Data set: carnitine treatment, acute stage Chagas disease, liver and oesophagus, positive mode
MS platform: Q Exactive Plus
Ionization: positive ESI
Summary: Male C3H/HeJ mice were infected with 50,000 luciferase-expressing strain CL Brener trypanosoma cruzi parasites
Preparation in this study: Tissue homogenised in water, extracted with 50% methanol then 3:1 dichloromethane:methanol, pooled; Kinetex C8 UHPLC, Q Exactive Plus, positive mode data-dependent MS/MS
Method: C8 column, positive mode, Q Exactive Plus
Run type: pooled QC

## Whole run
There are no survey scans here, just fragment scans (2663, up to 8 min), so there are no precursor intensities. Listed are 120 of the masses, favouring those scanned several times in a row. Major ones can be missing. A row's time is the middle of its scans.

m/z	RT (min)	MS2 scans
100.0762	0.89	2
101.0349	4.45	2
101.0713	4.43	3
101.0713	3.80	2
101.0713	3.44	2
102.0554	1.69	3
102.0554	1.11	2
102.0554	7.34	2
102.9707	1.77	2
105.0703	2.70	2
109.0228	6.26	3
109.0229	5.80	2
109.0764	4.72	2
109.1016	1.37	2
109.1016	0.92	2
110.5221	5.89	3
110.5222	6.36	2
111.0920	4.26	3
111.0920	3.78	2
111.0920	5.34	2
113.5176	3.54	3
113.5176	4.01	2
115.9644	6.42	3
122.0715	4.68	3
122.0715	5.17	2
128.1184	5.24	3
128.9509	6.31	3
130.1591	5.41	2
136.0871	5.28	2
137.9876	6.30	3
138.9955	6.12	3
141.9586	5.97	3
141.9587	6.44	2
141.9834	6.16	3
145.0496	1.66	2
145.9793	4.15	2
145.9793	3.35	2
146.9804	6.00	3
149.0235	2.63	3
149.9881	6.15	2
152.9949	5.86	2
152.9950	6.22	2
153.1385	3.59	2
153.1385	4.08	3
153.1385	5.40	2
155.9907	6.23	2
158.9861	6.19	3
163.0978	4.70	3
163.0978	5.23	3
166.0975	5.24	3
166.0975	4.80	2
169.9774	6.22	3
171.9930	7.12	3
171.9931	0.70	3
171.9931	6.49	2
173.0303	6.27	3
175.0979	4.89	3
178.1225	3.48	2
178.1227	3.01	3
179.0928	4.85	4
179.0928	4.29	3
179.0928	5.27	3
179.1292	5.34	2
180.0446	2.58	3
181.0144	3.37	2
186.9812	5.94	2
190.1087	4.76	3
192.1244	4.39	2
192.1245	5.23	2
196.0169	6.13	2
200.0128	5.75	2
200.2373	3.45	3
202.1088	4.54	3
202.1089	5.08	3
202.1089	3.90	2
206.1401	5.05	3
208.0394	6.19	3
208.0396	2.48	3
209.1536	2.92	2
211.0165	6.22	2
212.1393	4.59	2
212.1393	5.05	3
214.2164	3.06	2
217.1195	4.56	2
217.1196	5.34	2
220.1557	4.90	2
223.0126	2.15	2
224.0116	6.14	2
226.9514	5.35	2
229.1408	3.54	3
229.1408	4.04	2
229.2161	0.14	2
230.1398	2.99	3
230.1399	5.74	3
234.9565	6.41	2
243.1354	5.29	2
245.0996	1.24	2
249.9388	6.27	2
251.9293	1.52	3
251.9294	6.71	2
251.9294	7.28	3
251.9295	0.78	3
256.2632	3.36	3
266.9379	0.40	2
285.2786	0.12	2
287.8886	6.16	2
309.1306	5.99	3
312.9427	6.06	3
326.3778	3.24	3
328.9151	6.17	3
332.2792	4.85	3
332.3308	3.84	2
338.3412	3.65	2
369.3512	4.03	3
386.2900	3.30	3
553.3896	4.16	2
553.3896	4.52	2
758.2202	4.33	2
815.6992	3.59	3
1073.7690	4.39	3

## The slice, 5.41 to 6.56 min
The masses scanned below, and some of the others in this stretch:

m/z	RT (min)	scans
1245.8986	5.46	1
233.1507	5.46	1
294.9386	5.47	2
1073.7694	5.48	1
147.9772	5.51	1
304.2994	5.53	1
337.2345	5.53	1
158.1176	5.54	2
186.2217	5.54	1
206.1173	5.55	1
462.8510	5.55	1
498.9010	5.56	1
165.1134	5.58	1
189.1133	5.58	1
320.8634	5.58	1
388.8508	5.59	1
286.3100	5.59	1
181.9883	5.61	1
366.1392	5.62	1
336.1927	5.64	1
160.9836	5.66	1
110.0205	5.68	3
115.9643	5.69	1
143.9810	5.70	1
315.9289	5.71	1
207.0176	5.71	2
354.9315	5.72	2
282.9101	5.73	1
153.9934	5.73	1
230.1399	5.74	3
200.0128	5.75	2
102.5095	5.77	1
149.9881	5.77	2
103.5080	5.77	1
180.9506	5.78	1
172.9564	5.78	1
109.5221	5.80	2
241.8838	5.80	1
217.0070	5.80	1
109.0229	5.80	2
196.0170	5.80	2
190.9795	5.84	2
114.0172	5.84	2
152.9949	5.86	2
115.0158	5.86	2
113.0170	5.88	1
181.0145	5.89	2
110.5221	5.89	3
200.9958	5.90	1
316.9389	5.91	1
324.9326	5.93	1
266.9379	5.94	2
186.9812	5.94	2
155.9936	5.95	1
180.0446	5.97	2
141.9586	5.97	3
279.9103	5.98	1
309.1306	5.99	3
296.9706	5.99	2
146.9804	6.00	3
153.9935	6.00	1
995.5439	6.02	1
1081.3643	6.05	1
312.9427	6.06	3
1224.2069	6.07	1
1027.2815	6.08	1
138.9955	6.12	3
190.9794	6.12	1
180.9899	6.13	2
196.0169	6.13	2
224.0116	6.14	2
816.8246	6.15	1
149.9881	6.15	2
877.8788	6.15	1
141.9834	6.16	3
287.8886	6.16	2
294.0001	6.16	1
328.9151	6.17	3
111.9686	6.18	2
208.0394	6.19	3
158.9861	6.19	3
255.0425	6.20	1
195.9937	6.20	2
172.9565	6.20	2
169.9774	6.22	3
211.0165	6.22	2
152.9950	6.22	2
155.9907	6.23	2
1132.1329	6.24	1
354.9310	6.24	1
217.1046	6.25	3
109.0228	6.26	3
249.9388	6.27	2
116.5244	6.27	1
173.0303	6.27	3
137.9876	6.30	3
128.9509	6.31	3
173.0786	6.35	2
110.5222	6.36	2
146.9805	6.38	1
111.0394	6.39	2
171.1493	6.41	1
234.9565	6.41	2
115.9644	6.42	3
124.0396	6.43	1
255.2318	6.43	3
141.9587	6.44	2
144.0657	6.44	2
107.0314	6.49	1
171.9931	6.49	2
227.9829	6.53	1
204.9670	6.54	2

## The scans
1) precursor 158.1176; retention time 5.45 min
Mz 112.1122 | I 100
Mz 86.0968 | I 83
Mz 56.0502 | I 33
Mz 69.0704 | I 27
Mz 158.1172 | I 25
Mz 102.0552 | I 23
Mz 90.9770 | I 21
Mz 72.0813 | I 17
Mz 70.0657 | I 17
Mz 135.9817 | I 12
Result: C8H16NO2+; most likely C8H15NO2 as [M+H]+. No structure assigned. Estimated probability 0.85.
Possible structures for C8H15NO2 [M+H]+ (probability):
0.13 2-(ethenylamino)-4-methylpentanoic acid, C=CNC(CC(C)C)C(=O)O
0.04 2-methyl-4-(2-methylpropyl)-1,3-oxazolidin-5-one, CC(C)CC1NC(C)OC1=O
0.83 something else
Peak formulas, by exact mass:
56.0502 C3H6N+
69.0704 C5H9+ (loss of C3H7NO2)
70.0657 C4H8N+ (loss of C4H8O2)
72.0813 C4H10N+ (loss of C4H6O2)
86.0968 C5H12N+ (loss of C3H4O2)
102.0552 C4H8NO2+ (loss of C4H8)
112.1122 C7H14N+ (loss of CH2O2)
158.1172 C8H16NO2+ precursor

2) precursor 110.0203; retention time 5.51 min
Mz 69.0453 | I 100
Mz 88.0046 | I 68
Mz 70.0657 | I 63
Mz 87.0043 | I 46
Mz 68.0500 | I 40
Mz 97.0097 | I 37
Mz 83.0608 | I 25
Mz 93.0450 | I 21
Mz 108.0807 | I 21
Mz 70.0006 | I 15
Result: Unknown.

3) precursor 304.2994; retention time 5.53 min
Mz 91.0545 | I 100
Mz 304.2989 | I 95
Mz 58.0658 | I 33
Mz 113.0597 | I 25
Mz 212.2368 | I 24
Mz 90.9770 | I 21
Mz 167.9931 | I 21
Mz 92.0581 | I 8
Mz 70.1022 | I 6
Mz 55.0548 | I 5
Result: Likely Benzododecinium, CCCCCCCCCCCC[N+](C)(C)Cc1ccccc1 or a close isomer (C21H38N, [M]+). Estimated probability 0.85. Likely class: Benzene and substituted derivatives.
Peak formulas, by exact mass:
55.0548 C4H7+
58.0658 C3H8N+
91.0545 C7H7+
212.2368 C14H30N+ (loss of C7H8)
304.2989 C21H38N+ precursor

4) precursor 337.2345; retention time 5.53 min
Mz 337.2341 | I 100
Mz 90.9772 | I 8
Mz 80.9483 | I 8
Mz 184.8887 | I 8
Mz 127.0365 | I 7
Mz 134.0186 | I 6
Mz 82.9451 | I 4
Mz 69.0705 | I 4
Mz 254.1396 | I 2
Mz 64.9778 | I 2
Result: Ion formula probably C18H34NaO4+. The call may need more than this one scan.

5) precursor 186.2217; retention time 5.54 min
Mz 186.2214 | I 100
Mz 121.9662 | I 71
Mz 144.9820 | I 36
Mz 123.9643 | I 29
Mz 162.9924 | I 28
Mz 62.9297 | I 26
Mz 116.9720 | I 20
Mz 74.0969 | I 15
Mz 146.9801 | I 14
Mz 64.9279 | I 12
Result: Composition C12H28N+; not identified further. Possibly formed in the source. Some main peaks are unassigned, so the spectrum may be mixed.

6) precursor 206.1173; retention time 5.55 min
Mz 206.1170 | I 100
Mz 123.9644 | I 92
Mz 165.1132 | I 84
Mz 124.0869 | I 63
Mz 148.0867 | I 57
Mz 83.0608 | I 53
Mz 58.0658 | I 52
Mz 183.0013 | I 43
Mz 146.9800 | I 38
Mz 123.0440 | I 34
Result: Ion formula probably C12H16NO2+. The call may need more than this one scan.

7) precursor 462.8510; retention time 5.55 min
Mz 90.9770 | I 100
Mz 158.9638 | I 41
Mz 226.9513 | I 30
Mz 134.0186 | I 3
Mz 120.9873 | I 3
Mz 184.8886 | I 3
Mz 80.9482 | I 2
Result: Likely salt cluster ion: C4H8O10Cl2Na6K+. Estimated probability 0.87.

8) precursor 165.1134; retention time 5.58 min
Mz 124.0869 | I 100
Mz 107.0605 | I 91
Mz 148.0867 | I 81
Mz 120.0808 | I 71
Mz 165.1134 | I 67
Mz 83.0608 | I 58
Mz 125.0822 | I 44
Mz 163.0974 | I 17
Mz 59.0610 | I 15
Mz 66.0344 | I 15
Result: Composition C8H13N4+; not identified further. Estimated probability 1.00.
Peak formulas, by exact mass:
59.0610 C2H7N2+
66.0344 C4H4N+ (loss of C4H9N3)
83.0608 C4H7N2+ (loss of C4H6N2)
107.0605 C6H7N2+ (loss of C2H6N2)
124.0869 C6H10N3+ (loss of C2H3N)
125.0822 C5H9N4+ (loss of C3H4)
148.0867 C8H10N3+ (loss of NH3)
165.1134 C8H13N4+ precursor

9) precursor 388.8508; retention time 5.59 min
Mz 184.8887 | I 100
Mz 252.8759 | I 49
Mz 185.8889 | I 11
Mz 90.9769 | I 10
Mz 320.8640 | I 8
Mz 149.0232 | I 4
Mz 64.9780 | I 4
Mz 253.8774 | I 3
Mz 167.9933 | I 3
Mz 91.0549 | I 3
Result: Likely inorganic or metal-containing ion. Estimated probability 0.80.

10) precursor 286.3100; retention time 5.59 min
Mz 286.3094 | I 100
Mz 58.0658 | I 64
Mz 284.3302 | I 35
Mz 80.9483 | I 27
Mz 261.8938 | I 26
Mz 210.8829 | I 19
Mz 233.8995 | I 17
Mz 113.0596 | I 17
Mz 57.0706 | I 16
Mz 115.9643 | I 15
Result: Ion formula probably C18H40NO+. The call may need more than this one scan.

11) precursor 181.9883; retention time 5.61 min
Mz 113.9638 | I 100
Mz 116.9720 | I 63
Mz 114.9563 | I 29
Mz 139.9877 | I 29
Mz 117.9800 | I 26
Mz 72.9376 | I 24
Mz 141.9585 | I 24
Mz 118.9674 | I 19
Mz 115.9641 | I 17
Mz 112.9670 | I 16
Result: Likely inorganic or metal-containing ion. Estimated probability 0.80.

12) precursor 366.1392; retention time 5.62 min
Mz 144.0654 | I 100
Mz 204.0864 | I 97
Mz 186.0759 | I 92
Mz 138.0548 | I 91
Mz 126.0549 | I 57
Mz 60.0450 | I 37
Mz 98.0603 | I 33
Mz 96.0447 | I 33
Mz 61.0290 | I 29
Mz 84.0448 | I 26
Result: Composition C14H24NO10+; not identified further. Estimated probability 1.00. Likely class: Organooxygen compounds.
Peak formulas, by exact mass:
60.0450 C2H6NO+
61.0290 C2H5O2+
84.0448 C4H6NO+
96.0447 C5H6NO+
98.0603 C5H8NO+
126.0549 C6H8NO2+
138.0548 C7H8NO2+
144.0654 C6H10NO3+
186.0759 C8H12NO4+
204.0864 C8H14NO5+

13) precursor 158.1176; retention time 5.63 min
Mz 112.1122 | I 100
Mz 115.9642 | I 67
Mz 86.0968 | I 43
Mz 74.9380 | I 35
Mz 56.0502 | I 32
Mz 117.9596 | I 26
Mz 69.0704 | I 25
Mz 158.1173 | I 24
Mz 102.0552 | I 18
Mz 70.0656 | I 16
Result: C8H16NO2+; most likely C8H15NO2 as [M+H]+. No structure assigned. Estimated probability 0.90.
Peak formulas, by exact mass:
56.0502 C3H6N+
69.0704 C5H9+ (loss of C3H7NO2)
70.0656 C4H8N+ (loss of C4H8O2)
86.0968 C5H12N+ (loss of C3H4O2)
102.0552 C4H8NO2+ (loss of C4H8)
112.1122 C7H14N+ (loss of CH2O2)
158.1173 C8H16NO2+ precursor

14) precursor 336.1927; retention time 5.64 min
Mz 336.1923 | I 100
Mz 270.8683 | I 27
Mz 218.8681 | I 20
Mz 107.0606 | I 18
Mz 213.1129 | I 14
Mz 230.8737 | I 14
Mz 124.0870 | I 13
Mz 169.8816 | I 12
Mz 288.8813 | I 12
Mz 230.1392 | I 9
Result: By mass alone: 124.0870 C6H10N3+, 107.0606 C6H7N2+.

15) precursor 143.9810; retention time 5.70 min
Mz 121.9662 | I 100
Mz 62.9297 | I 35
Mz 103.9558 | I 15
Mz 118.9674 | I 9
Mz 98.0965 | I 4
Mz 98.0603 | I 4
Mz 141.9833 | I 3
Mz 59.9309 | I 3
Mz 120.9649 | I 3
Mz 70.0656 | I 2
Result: Likely inorganic or metal-containing ion. Estimated probability 0.80.

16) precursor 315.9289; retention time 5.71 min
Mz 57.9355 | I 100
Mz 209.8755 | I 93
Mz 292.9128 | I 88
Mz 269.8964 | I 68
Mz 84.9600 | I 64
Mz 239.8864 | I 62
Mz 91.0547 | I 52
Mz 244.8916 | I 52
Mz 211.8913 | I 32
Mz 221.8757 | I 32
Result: By mass alone: 91.0547 C7H7+. Commonly read as 91.0547 (benzyl or tropylium), though other structures fit.

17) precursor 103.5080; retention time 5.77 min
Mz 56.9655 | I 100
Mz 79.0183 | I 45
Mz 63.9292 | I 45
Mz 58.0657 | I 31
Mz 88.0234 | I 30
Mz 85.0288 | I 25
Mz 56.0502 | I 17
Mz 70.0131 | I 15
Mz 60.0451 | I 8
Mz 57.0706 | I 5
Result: Unassigned.

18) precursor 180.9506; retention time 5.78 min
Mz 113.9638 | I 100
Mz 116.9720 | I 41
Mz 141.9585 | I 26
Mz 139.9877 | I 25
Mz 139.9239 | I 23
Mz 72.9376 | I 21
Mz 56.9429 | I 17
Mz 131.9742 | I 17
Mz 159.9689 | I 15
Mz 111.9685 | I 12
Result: Likely inorganic or metal-containing ion. Estimated probability 0.80.

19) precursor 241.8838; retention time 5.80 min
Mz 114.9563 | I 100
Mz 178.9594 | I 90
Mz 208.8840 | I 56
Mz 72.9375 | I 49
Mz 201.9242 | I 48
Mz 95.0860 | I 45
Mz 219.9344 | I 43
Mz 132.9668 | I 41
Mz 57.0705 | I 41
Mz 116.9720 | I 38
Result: Likely inorganic or metal-containing ion. Estimated probability 0.80.

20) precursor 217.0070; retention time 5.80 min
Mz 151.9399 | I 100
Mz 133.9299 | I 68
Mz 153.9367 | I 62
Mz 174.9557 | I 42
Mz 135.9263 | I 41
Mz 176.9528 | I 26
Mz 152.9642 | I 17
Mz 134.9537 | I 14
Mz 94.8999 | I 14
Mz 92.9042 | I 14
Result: Likely inorganic or metal-containing ion. Estimated probability 0.80.

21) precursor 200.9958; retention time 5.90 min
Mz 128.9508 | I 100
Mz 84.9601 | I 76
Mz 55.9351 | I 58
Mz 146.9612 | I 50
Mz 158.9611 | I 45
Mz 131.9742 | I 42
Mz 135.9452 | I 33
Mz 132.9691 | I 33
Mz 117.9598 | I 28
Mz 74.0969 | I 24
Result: Likely inorganic or metal-containing ion. Estimated probability 0.80.

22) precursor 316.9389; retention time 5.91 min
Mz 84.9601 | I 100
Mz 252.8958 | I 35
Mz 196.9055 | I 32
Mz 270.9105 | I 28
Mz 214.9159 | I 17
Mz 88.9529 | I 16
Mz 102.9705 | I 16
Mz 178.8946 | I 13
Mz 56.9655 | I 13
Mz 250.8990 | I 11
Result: Likely inorganic or metal-containing ion. Estimated probability 0.80.

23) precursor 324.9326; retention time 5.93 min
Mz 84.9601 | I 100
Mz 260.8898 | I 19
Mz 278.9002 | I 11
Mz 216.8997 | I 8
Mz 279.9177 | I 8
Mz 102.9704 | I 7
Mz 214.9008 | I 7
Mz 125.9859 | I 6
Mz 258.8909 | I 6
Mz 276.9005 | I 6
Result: Likely inorganic or metal-containing ion. Estimated probability 0.80.

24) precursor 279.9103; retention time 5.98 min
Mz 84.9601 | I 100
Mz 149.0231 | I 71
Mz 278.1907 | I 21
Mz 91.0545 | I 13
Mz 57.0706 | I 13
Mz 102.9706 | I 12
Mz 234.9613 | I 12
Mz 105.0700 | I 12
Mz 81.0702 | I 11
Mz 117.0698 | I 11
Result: Likely inorganic or metal-containing ion. Estimated probability 0.80.

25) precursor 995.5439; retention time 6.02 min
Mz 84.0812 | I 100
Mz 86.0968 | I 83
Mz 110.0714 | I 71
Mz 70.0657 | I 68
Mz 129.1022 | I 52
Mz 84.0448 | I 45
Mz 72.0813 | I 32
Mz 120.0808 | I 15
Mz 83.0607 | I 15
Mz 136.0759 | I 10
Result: By mass alone: 136.0759 C8H10NO+, 129.1022 C6H13N2O+, 120.0808 C8H10N+, 110.0714 C5H8N3+, 86.0968 C5H12N+, 84.0812 C5H10N+, 84.0448 C4H6NO+, 83.0607 C4H7N2+, 72.0813 C4H10N+, 70.0657 C4H8N+. Commonly read as 120.0808 (phenylalanine immonium), 110.0714 (histidine immonium), 86.0968 (leucine or isoleucine immonium), though other structures fit.

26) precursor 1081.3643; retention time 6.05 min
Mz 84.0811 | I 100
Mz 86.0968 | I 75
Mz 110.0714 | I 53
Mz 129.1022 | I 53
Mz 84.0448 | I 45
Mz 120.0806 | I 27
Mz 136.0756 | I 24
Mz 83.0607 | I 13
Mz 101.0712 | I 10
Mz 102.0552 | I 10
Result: By mass alone: 129.1022 C6H13N2O+, 120.0806 C8H10N+, 110.0714 C5H8N3+, 102.0552 C4H8NO2+, 101.0712 C4H9N2O+, 86.0968 C5H12N+, 84.0811 C5H10N+, 84.0448 C4H6NO+, 83.0607 C4H7N2+. Commonly read as 120.0806 (phenylalanine immonium), 110.0714 (histidine immonium), 86.0968 (leucine or isoleucine immonium), though other structures fit.

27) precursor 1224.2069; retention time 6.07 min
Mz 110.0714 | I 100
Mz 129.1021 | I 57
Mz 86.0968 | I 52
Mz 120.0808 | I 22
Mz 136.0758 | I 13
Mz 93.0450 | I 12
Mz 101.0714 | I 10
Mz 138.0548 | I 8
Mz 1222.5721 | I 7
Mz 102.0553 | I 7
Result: By mass alone: 136.0758 C8H10NO+, 120.0808 C8H10N+, 110.0714 C5H8N3+, 102.0553 C4H8NO2+, 101.0714 C4H9N2O+, 93.0450 C5H5N2+, 86.0968 C5H12N+. Commonly read as 120.0808 (phenylalanine immonium), 110.0714 (histidine immonium), 86.0968 (leucine or isoleucine immonium), though other structures fit.

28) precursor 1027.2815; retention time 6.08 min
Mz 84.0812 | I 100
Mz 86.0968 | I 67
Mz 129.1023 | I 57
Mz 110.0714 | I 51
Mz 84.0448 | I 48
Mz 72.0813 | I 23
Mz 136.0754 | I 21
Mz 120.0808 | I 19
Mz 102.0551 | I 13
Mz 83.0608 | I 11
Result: By mass alone: 129.1023 C6H13N2O+, 120.0808 C8H10N+, 110.0714 C5H8N3+, 102.0551 C4H8NO2+, 86.0968 C5H12N+, 84.0812 C5H10N+, 84.0448 C4H6NO+, 83.0608 C4H7N2+, 72.0813 C4H10N+. Commonly read as 120.0808 (phenylalanine immonium), 110.0714 (histidine immonium), 86.0968 (leucine or isoleucine immonium), though other structures fit.

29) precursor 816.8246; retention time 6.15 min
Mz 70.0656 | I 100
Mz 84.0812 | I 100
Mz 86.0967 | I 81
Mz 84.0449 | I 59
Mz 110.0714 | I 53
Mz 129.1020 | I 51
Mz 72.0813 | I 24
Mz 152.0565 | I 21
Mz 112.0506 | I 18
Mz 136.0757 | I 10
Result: By mass alone: 136.0757 C8H10NO+, 112.0506 C4H6N3O+, 110.0714 C5H8N3+, 86.0967 C5H12N+, 84.0812 C5H10N+, 84.0449 C4H6NO+, 72.0813 C4H10N+, 70.0656 C4H8N+. Commonly read as 110.0714 (histidine immonium), 86.0967 (leucine or isoleucine immonium), 84.0812 (lysine or pipecolate immonium), though other structures fit.

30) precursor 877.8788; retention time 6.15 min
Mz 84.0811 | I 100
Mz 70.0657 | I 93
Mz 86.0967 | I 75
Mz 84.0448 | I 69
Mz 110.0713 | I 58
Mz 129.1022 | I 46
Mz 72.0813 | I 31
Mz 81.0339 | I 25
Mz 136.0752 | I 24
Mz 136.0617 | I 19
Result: By mass alone: 136.0617 C5H6N5+, 129.1022 C6H13N2O+, 110.0713 C5H8N3+, 86.0967 C5H12N+, 84.0811 C5H10N+, 84.0448 C4H6NO+, 81.0339 C5H5O+, 72.0813 C4H10N+, 70.0657 C4H8N+. Commonly read as 136.0617 (protonated adenine), 110.0713 (histidine immonium), 86.0967 (leucine or isoleucine immonium), though other structures fit.

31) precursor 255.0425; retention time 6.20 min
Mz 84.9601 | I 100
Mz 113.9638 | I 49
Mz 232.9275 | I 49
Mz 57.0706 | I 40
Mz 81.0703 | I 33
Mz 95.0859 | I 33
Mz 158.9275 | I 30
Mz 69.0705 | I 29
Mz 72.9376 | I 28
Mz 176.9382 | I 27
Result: By mass alone: 95.0859 C7H11+, 81.0703 C6H9+, 69.0705 C5H9+, 57.0706 C4H9+.

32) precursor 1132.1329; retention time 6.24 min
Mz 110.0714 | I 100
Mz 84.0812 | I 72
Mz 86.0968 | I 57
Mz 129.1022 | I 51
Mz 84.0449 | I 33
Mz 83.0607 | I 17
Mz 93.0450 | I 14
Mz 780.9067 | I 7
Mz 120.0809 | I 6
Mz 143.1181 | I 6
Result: By mass alone: 143.1181 C7H15N2O+, 129.1022 C6H13N2O+, 120.0809 C8H10N+, 110.0714 C5H8N3+, 93.0450 C5H5N2+, 86.0968 C5H12N+, 84.0812 C5H10N+, 84.0449 C4H6NO+, 83.0607 C4H7N2+. Commonly read as 110.0714 (histidine immonium), 86.0968 (leucine or isoleucine immonium), 84.0812 (lysine or pipecolate immonium), though other structures fit.

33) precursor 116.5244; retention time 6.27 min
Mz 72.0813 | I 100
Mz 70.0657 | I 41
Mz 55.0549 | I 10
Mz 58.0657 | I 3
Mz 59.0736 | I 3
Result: Unassigned.

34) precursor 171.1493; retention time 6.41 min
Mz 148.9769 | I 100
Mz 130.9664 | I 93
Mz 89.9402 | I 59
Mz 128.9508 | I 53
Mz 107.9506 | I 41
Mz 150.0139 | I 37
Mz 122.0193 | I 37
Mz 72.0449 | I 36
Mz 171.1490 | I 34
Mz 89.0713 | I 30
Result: Ion formula probably C9H19N2O+. This scan alone may not settle the call. Some main peaks are unassigned, so the spectrum may be mixed.

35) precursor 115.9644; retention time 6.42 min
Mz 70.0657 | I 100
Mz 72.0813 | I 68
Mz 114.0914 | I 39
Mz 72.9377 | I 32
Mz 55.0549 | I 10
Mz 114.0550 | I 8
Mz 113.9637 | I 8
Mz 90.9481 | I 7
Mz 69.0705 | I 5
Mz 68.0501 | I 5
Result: Unknown.

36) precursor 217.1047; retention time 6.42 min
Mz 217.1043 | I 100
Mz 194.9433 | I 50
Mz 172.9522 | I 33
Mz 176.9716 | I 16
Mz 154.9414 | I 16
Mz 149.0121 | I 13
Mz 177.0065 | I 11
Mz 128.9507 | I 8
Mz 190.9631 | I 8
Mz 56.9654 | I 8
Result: Likely inorganic or metal-containing ion. This scan alone may not settle the call. Estimated probability 0.78.

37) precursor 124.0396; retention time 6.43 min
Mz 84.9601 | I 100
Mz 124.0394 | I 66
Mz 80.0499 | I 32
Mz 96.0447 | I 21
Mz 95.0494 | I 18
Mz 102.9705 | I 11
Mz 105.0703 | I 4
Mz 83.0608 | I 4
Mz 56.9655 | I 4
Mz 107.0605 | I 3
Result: Composition C6H6NO2+; not identified further.

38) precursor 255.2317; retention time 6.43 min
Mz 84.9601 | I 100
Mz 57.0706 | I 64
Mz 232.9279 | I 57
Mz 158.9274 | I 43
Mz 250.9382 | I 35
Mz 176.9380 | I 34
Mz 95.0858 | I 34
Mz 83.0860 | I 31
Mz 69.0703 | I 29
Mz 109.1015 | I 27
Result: Composition C16H31O2+; not identified further. Some main peaks are unassigned, so the spectrum may be mixed.

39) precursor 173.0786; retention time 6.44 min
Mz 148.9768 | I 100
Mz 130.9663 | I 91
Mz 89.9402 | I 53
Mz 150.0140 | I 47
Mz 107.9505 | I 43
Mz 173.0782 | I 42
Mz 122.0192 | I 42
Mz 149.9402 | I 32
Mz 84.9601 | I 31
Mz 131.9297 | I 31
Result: Ion formula probably C6H14NaO4+. The call may need more than this one scan. Some main peaks are unassigned, so the spectrum may be mixed.

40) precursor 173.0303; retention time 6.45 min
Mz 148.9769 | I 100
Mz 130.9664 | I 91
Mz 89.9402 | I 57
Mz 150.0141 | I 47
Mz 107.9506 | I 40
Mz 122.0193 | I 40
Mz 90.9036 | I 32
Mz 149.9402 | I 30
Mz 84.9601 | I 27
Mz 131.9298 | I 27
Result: Likely inorganic or metal-containing ion. Estimated probability 0.80.

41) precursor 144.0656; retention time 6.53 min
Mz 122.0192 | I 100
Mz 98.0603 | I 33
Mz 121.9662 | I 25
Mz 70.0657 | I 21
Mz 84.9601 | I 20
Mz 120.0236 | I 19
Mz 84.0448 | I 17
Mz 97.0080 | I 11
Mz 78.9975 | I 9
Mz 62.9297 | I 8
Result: Composition C6H10NO3+; not identified further. This scan alone may not settle the call. Some main peaks are unassigned, so the spectrum may be mixed.

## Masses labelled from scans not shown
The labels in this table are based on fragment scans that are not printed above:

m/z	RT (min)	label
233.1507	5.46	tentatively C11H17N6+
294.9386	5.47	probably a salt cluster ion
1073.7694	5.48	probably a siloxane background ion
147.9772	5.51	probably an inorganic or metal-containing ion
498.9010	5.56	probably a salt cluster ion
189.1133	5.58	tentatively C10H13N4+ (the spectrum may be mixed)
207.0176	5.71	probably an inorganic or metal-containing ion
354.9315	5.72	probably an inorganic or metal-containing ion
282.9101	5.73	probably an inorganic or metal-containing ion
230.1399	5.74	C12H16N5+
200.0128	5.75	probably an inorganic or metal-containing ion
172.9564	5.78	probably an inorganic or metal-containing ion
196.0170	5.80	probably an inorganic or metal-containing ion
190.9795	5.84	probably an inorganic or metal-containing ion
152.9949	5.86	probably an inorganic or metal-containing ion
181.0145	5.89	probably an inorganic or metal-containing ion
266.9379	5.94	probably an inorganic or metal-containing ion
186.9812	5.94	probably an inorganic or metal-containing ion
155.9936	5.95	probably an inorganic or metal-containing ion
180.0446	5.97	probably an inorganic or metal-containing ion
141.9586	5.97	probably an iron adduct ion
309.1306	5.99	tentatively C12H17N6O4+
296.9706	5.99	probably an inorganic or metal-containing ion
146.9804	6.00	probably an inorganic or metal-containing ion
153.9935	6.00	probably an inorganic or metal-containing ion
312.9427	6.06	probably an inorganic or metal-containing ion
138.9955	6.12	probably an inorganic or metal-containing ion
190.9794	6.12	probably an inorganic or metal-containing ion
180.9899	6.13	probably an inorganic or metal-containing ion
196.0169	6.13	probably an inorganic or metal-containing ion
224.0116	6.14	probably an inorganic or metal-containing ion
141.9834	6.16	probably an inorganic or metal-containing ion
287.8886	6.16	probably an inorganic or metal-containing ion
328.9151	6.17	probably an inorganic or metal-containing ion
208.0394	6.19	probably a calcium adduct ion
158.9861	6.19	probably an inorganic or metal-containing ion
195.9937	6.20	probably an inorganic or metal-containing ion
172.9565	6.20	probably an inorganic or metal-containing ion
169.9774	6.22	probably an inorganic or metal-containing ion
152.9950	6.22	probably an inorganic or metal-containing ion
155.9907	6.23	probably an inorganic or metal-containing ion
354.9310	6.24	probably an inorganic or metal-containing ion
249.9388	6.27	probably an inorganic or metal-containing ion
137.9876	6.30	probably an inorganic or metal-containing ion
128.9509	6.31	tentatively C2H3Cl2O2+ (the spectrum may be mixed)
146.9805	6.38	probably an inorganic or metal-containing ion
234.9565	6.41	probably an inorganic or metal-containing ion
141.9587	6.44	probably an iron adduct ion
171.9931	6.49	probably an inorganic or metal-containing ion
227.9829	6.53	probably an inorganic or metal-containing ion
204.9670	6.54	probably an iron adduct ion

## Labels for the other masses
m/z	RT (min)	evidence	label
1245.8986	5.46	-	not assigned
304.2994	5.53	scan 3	likely Benzododecinium or an isomer, C21H38N [M]+, usually a lab contaminant
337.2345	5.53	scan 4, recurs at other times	tentatively C18H34NaO4+ (perhaps background, or a peak's tail)
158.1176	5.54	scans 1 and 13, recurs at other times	probably C8H15NO2 [M+H]+ (perhaps background, or a peak's tail)
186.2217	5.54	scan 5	probably C12H28N+ (the spectrum may be mixed)
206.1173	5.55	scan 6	tentatively C12H16NO2+
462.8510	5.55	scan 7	probably a salt cluster ion
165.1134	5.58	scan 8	C8H13N4+
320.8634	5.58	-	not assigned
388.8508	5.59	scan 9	probably an inorganic or metal-containing ion
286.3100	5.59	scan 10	tentatively C18H40NO+
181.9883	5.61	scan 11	probably an inorganic or metal-containing ion
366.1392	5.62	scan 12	C14H24NO10+
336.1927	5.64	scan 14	not assigned
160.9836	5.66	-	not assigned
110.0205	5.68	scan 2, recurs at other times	not assigned (perhaps background, or a peak's tail)
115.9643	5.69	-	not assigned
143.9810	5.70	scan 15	probably an inorganic or metal-containing ion
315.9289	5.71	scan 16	not assigned
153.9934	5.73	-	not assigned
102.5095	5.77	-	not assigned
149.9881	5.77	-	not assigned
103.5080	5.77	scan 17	not assigned
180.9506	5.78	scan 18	probably an inorganic or metal-containing ion
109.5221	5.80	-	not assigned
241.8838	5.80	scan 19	probably an inorganic or metal-containing ion
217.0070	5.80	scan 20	probably an inorganic or metal-containing ion
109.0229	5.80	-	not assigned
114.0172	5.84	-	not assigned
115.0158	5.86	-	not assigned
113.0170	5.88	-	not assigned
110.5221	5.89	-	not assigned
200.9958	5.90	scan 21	probably an inorganic or metal-containing ion
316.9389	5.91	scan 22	probably an inorganic or metal-containing ion
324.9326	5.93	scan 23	probably an inorganic or metal-containing ion
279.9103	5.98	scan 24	probably an inorganic or metal-containing ion
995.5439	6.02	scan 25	not assigned
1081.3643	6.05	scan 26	not assigned
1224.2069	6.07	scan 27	not assigned
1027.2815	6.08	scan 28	not assigned
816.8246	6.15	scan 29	not assigned
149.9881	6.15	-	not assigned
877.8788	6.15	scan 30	not assigned
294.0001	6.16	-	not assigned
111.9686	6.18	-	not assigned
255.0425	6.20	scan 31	not assigned
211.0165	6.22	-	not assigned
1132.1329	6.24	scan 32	not assigned
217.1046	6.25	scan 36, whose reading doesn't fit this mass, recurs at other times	not assigned (perhaps background, or a peak's tail)
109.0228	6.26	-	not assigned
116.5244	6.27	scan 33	not assigned
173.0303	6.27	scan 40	probably an inorganic or metal-containing ion
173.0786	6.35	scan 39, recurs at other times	tentatively C6H14NaO4+ (the spectrum may be mixed) (perhaps background, or a peak's tail)
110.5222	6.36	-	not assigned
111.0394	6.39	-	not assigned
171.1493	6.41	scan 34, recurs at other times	tentatively C9H19N2O+ (the spectrum may be mixed) (perhaps background, or a peak's tail)
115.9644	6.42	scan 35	not assigned
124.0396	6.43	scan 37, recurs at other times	probably C6H6NO2+ (perhaps background, or a peak's tail)
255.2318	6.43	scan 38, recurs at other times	probably C16H31O2+ (the spectrum may be mixed) (perhaps background, or a peak's tail)
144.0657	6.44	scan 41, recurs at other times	probably C6H10NO3+ (the spectrum may be mixed) (perhaps background, or a peak's tail)
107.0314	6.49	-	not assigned